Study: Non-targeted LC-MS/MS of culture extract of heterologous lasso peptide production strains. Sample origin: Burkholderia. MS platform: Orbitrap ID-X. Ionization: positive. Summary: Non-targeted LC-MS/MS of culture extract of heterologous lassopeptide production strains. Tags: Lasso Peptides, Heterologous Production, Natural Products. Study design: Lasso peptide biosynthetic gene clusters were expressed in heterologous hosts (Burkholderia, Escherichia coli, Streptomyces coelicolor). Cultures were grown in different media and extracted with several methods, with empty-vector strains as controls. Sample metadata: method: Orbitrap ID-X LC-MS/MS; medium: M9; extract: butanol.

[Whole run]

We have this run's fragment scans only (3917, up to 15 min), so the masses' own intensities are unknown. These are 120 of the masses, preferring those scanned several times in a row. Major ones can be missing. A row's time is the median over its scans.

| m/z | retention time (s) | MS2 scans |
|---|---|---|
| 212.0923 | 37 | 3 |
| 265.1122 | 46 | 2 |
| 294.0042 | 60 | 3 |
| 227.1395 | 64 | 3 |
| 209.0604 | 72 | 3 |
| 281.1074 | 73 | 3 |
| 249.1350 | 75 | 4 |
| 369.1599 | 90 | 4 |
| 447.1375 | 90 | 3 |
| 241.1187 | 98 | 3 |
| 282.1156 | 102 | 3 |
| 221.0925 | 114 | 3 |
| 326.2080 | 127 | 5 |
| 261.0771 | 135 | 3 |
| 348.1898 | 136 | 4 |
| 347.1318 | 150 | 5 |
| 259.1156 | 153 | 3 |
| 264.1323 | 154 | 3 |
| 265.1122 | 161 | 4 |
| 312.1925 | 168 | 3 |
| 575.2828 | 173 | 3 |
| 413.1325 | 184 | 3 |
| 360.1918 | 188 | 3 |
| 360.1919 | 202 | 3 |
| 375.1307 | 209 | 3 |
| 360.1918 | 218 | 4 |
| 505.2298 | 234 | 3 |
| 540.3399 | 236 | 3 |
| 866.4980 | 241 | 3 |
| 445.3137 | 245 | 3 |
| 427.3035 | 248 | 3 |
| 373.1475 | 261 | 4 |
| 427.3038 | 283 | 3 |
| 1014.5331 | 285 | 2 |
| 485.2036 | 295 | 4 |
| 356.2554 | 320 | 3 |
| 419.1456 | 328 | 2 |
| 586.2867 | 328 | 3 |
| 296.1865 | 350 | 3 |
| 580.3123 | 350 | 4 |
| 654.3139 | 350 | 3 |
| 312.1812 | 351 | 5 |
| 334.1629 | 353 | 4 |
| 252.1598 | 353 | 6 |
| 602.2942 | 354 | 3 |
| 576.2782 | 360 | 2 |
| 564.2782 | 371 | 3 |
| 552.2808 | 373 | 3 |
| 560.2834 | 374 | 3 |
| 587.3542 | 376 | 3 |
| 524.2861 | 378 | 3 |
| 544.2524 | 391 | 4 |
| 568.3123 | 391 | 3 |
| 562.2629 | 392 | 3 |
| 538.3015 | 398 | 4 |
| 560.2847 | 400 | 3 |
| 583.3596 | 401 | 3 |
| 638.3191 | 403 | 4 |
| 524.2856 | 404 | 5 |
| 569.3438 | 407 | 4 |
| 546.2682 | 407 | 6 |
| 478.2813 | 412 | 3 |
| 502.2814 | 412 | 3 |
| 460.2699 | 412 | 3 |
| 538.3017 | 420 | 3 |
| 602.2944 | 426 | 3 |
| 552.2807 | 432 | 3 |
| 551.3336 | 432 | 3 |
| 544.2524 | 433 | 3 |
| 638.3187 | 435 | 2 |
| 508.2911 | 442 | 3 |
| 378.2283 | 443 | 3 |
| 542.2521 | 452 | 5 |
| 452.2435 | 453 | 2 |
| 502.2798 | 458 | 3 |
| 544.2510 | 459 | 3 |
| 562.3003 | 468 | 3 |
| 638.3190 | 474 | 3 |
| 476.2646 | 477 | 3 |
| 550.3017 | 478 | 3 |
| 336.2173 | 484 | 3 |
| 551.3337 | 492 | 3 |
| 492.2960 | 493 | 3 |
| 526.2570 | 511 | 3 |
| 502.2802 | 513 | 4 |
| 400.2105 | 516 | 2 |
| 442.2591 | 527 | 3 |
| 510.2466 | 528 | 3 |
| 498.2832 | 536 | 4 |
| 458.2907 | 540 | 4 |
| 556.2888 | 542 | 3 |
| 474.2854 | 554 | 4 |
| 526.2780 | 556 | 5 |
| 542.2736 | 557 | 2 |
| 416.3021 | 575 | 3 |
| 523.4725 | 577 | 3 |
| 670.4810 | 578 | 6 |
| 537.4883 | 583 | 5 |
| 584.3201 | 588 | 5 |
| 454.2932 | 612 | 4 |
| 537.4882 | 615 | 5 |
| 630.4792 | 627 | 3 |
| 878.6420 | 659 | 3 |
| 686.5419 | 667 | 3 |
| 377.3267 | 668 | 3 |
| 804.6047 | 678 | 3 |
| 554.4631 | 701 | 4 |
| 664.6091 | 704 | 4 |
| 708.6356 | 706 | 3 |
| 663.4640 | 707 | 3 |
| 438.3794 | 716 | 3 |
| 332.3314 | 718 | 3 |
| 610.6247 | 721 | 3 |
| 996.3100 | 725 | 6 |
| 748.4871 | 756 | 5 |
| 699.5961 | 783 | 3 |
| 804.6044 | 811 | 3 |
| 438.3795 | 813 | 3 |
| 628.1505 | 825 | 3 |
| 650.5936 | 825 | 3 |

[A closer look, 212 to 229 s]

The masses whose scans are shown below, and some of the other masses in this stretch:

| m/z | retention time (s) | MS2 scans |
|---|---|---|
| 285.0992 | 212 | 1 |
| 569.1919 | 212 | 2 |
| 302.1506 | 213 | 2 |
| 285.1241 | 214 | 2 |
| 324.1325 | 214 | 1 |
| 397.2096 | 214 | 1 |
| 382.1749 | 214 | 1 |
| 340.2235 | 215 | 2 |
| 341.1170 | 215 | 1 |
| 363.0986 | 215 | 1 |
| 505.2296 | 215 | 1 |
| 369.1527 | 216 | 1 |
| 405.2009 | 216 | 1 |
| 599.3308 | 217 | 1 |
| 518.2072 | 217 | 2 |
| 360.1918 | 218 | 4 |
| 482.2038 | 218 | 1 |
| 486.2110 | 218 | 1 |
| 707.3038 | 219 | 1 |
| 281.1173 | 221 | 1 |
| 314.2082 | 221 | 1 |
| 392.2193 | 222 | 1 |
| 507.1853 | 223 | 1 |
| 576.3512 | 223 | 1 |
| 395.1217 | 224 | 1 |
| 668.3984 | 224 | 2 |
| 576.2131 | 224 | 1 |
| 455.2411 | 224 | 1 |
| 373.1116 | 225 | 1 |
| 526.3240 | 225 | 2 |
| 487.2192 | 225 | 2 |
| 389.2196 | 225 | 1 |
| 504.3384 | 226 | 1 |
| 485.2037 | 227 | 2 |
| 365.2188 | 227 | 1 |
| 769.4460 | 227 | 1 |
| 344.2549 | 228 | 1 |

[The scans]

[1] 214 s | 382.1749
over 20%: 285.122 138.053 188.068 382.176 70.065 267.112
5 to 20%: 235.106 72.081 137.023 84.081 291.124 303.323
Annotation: Likely Phe-Pro-Pro, NC(Cc1ccccc1)C(=O)N1CCCC1C(=O)N1CCCC1C(=O)O or a close isomer (C19H25N3O4, [M+Na]+). (p = 0.74).
Peak formulas, by exact mass:
  m/z 382.176 C19H25N3NaO4+ (precursor)
  m/z 285.122 C16H17N2O3+ (loss of C3H8NNaO)
  m/z 267.112 C16H15N2O2+
  m/z 188.068 C9H11NNaO2+
  m/z 138.053 C5H9NNaO2+
  m/z 137.023 C7H5O3+
  m/z 84.081 C5H10N+
  m/z 72.081 C4H10N+
  m/z 70.065 C4H8N+

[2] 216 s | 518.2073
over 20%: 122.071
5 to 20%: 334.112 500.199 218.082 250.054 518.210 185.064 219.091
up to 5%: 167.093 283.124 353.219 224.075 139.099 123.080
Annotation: No formula scored well. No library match.

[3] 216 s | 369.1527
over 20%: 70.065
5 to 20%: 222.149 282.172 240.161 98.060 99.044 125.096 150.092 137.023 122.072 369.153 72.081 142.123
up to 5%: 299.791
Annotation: By mass alone: 150.092 C9H12NO+, 142.123 C8H16NO+, 125.096 C8H13O+, 99.044 C5H7O2+, 98.060 C5H8NO+, 72.081 C4H10N+, 70.065 C4H8N+. No formula scored well. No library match.

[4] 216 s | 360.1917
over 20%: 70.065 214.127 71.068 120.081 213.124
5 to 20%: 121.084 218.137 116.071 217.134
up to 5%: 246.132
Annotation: Appears at about the same time as scan 1, and the two masses fit one molecule, C19H25N3O4, as [M+Na]+ there and [M+H]+ here. The ion is then C19H26N3O4+.
Possible structures for C19H25N3O4 [M+H]+ (probability):
  Phe-Pro-Pro, NC(Cc1ccccc1)C(=O)N1CCCC1C(=O)N1CCCC1C(=O)O, p=39%
  none of these, p=61%
Peak formulas, by exact mass:
  m/z 217.134 C13H17N2O+
  m/z 213.124 C10H17N2O3+
  m/z 120.081 C8H10N+
  m/z 116.071 C5H10NO2+
  m/z 70.065 C4H8N+

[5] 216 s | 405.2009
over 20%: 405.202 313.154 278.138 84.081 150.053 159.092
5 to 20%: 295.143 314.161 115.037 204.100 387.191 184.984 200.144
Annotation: By mass alone: 159.092 C10H11N2+, 84.081 C5H10N+. No formula scored well. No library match.

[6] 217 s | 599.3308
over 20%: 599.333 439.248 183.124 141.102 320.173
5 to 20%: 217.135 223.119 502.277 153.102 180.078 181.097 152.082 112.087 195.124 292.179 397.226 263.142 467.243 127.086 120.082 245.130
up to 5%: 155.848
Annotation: Likely formula C29H42N8O6 ([M+H]+, ion C29H43N8O6+). (p = 0.95).
Peak formulas, by exact mass:
  m/z 599.333 C29H43N8O6+ (precursor)
  m/z 502.277 C24H36N7O5+ (loss of C5H7NO)
  m/z 292.179 C16H24N2O3+•
  m/z 223.119 C10H15N4O2+
  m/z 195.124 C9H15N4O+
  m/z 183.124 C8H15N4O+
  m/z 181.097 C9H13N2O2+
  m/z 180.078 C8H10N3O2+
  m/z 153.102 C8H13N2O+
  m/z 152.082 C7H10N3O+
  m/z 141.102 C7H13N2O+
  m/z 127.086 C6H11N2O+
  m/z 120.082 C8H10N+
  m/z 112.087 C5H10N3+

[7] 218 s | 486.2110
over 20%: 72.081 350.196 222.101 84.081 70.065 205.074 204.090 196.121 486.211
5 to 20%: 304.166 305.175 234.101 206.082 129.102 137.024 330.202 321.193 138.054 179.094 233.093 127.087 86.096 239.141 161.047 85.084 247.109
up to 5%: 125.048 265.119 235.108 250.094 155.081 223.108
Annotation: By mass alone: 129.102 C6H13N2O+, 127.087 C6H11N2O+, 86.096 C5H12N+, 84.081 C5H10N+, 72.081 C4H10N+, 70.065 C4H8N+. No formula scored well. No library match.

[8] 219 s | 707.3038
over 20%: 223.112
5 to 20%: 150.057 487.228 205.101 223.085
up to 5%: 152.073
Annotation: No formula scored well. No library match.

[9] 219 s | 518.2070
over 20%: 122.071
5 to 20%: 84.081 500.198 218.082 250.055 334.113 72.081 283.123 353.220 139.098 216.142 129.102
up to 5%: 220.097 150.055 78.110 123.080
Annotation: By mass alone: 139.098 C6H11N4+, 129.102 C6H13N2O+, 122.071 C6H8N3+, 84.081 C5H10N+, 72.081 C4H10N+. Tentative formulas, best first: C24H32N5O6S+ 0.14. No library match.

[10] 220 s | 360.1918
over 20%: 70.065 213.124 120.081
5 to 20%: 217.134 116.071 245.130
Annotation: Comes out with scan 1, and the two masses fit one molecule, C19H25N3O4, as [M+Na]+ there and [M+H]+ here. Likely Phe-Pro-Pro, NC(Cc1ccccc1)C(=O)N1CCCC1C(=O)N1CCCC1C(=O)O or a close isomer (C19H25N3O4, [M+H]+). (p = 0.73).
Peak formulas, by exact mass:
  m/z 245.130 C14H17N2O2+
  m/z 217.134 C13H17N2O+
  m/z 213.124 C10H17N2O3+
  m/z 120.081 C8H10N+
  m/z 116.071 C5H10NO2+
  m/z 70.065 C4H8N+

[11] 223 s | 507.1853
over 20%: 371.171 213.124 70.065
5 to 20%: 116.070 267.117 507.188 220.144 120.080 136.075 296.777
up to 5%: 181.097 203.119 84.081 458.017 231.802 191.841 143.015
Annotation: By mass alone: 120.080 C8H10N+, 116.070 C5H10NO2+, 70.065 C4H8N+. No formula scored well. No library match.

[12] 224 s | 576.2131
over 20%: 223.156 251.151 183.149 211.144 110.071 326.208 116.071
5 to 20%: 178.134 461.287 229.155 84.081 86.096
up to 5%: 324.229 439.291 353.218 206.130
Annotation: By mass alone: 116.071 C5H10NO2+, 110.071 C5H8N3+, 86.096 C5H12N+, 84.081 C5H10N+. Tentative formulas, best first: C26H34N5O8S+ 0.09. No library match.

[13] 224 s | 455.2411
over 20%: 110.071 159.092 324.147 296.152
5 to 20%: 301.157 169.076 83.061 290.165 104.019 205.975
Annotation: Likely formula C23H30N6O4 ([M+H]+, ion C23H31N6O4+). (p = 0.90).
Possible structures for C23H30N6O4 [M+H]+ (probability):
  CCC(C)C(NC(=O)C(Cc1c[nH]c2ccccc12)NC(=O)C(N)Cc1cnc[nH]1)C(=O)O, p=11%
  CC(C)CC(NC(=O)C(Cc1c[nH]c2ccccc12)NC(=O)C(N)Cc1cnc[nH]1)C(=O)O, p=7%
  none of these, p=82%
Peak formulas, by exact mass:
  m/z 324.147 C19H20N2O3+•
  m/z 301.157 C20H19N3+•
  m/z 296.152 C18H20N2O2+•
  m/z 290.165 C19H20N3+
  m/z 169.076 C11H9N2+
  m/z 159.092 C10H11N2+
  m/z 110.071 C5H8N3+
  m/z 83.061 C4H7N2+

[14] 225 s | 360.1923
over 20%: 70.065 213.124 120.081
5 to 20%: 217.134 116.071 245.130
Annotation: Appears at about the same time as scan 1, and the two masses fit one molecule, C19H25N3O4, as [M+Na]+ there and [M+H]+ here. Likely Phe-Pro-Pro, NC(Cc1ccccc1)C(=O)N1CCCC1C(=O)N1CCCC1C(=O)O or a close isomer (C19H25N3O4, [M+H]+). (p = 0.73).
Peak formulas, by exact mass:
  m/z 217.134 C13H17N2O+
  m/z 213.124 C10H17N2O3+
  m/z 120.081 C8H10N+
  m/z 116.071 C5H10NO2+
  m/z 70.065 C4H8N+

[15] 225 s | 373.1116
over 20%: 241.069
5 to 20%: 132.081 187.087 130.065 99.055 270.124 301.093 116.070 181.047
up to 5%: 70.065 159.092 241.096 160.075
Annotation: Losses from the precursor: C5H8O4 to 241.069. By mass alone: 132.081 C9H10N+, 130.065 C9H8N+, 116.070 C5H10NO2+, 99.055 C4H7N2O+. No formula scored well. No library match.

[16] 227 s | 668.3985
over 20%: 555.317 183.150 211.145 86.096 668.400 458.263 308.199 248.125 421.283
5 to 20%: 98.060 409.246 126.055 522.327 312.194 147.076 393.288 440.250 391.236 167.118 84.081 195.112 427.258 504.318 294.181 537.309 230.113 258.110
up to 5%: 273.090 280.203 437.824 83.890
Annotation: [M+H]+ of C31H53N7O9; a weak lead is CCC(C)C(N)C(=O)N1CCCC1C(=O)N1CCCC1C(=O)NC(CC(C)C)C(=O)NC(C(=O)NC(CCC(N)=O)C(=O)O)C(C)O or something close to it. (p = 0.52).
Possible structures for C31H53N7O9 [M+H]+ (probability):
  CCC(C)C(N)C(=O)N1CCCC1C(=O)N1CCCC1C(=O)NC(CC(C)C)C(=O)NC(C(=O)NC(CCC(N)=O)C(=O)O)C(C)O, p=24%
  none of these, p=76%
Peak formulas, by exact mass:
  m/z 668.400 C31H54N7O9+ (precursor)
  m/z 555.317 C30H43N4O6+
  m/z 537.309 C30H41N4O5+
  m/z 522.327 C26H44N5O6+
  m/z 440.250 C20H34N5O6+
  m/z 427.258 C25H35N2O4+
  m/z 312.194 C16H22N7+
  m/z 294.181 C15H24N3O3+
  m/z 273.090 C19H13O2+
  m/z 258.110 C11H12N7O+
  m/z 230.113 C9H16N3O4+
  m/z 211.145 C11H19N2O2+
  m/z 195.112 C10H15N2O2+
  m/z 183.150 C10H19N2O+
  m/z 167.118 C9H15N2O+
  m/z 147.076 C5H11N2O3+
  m/z 126.055 C6H8NO2+
  m/z 98.060 C5H8NO+
  m/z 86.096 C5H12N+
  m/z 84.081 C5H10N+

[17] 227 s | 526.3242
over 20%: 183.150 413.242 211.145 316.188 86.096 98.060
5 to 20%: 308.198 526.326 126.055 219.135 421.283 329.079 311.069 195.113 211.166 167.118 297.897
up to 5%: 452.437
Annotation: Likely formula C25H43N5O7 ([M+H]+, ion C25H44N5O7+). (p = 0.98). Likely class: Polypeptides.
Possible structures for C25H43N5O7 [M+H]+ (probability):
  CC(C)CC(N)C(=O)N1CCCC1C(=O)N1CCCC1C(=O)NC(C(=O)NC(C(=O)O)C(C)C)C(C)O (in silico), p=6%
  CCC(C)C(N)C(=O)N1CCCC1C(=O)N1CCCC1C(=O)NC(C(=O)NC(C(=O)O)C(C)C)C(C)O (in silico), p=5%
  none of these, p=89%
Peak formulas, by exact mass:
  m/z 526.326 C25H44N5O7+ (precursor)
  m/z 308.198 C18H28O4+•
  m/z 211.145 C11H19N2O2+
  m/z 195.113 C10H15N2O2+
  m/z 183.150 C10H19N2O+
  m/z 167.118 C9H15N2O+
  m/z 126.055 C6H8NO2+
  m/z 98.060 C5H8NO+
  m/z 86.096 C5H12N+

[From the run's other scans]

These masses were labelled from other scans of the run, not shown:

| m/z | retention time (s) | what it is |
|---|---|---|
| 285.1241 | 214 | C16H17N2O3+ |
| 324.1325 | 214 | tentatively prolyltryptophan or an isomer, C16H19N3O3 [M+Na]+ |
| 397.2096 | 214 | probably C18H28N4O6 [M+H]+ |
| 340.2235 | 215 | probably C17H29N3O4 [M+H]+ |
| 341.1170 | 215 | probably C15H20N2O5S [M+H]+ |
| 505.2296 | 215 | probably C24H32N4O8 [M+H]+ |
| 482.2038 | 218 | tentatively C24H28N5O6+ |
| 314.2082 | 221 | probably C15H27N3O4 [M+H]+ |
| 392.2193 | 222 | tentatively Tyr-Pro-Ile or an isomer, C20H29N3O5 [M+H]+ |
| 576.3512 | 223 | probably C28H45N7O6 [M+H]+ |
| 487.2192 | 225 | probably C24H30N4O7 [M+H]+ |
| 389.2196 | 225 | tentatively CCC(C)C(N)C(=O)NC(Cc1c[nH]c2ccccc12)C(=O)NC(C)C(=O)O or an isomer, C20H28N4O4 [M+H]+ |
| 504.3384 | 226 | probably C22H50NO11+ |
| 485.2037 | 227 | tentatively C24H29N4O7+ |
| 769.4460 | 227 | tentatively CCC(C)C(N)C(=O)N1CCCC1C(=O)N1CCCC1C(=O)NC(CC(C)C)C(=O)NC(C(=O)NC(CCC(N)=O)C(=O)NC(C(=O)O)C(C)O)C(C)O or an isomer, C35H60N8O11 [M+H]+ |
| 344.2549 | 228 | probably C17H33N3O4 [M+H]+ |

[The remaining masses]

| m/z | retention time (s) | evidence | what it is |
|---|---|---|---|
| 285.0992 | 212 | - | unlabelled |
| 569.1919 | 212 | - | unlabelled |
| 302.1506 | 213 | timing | probably [M+H]+ of the molecule that gives 324.1325 (tentatively prolyltryptophan or an isomer) |
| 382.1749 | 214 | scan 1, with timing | probably [M+Na]+ of the molecule that gives 360.1918 (likely Phe-Pro-Pro or an isomer) |
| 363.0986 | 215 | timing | probably [M+Na]+ of the molecule that gives 341.1170 (C15H20N2O5S) |
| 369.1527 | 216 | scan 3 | unlabelled |
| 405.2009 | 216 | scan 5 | unlabelled |
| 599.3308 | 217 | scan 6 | probably C29H42N8O6 [M+H]+ |
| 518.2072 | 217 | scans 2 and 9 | unlabelled |
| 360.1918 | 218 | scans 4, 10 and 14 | likely Phe-Pro-Pro or an isomer, C19H25N3O4 [M+H]+ |
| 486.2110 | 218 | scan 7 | unlabelled |
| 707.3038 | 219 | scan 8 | unlabelled |
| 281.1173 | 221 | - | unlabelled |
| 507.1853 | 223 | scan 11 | unlabelled |
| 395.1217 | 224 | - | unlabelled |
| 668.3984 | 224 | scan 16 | tentatively CCC(C)C(N)C(=O)N1CCCC1C(=O)N1CCCC1C(=O)NC(CC(C)C)C(=O)NC(C(=O)NC(CCC(N)=O)C(=O)O)C(C)O or an isomer, C31H53N7O9 [M+H]+ |
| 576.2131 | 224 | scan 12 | unlabelled |
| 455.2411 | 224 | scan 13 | probably C23H30N6O4 [M+H]+ |
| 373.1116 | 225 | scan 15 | unlabelled |
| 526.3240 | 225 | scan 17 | probably C25H43N5O7 [M+H]+ |
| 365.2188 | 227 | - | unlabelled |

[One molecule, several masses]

- At 214 s, 2 masses probably come from one molecule, tentatively prolyltryptophan or an isomer (C16H19N3O3): 324.1325 [M+Na]+ and 302.1506 [M+H]+.
- At 215 s, 2 masses probably come from one molecule, C15H20N2O5S: 341.1170 [M+H]+ and 363.0986 [M+Na]+.
- At 218 s, 2 masses probably come from one molecule, likely Phe-Pro-Pro or an isomer (C19H25N3O4): 360.1918 [M+H]+ and 382.1749 [M+Na]+.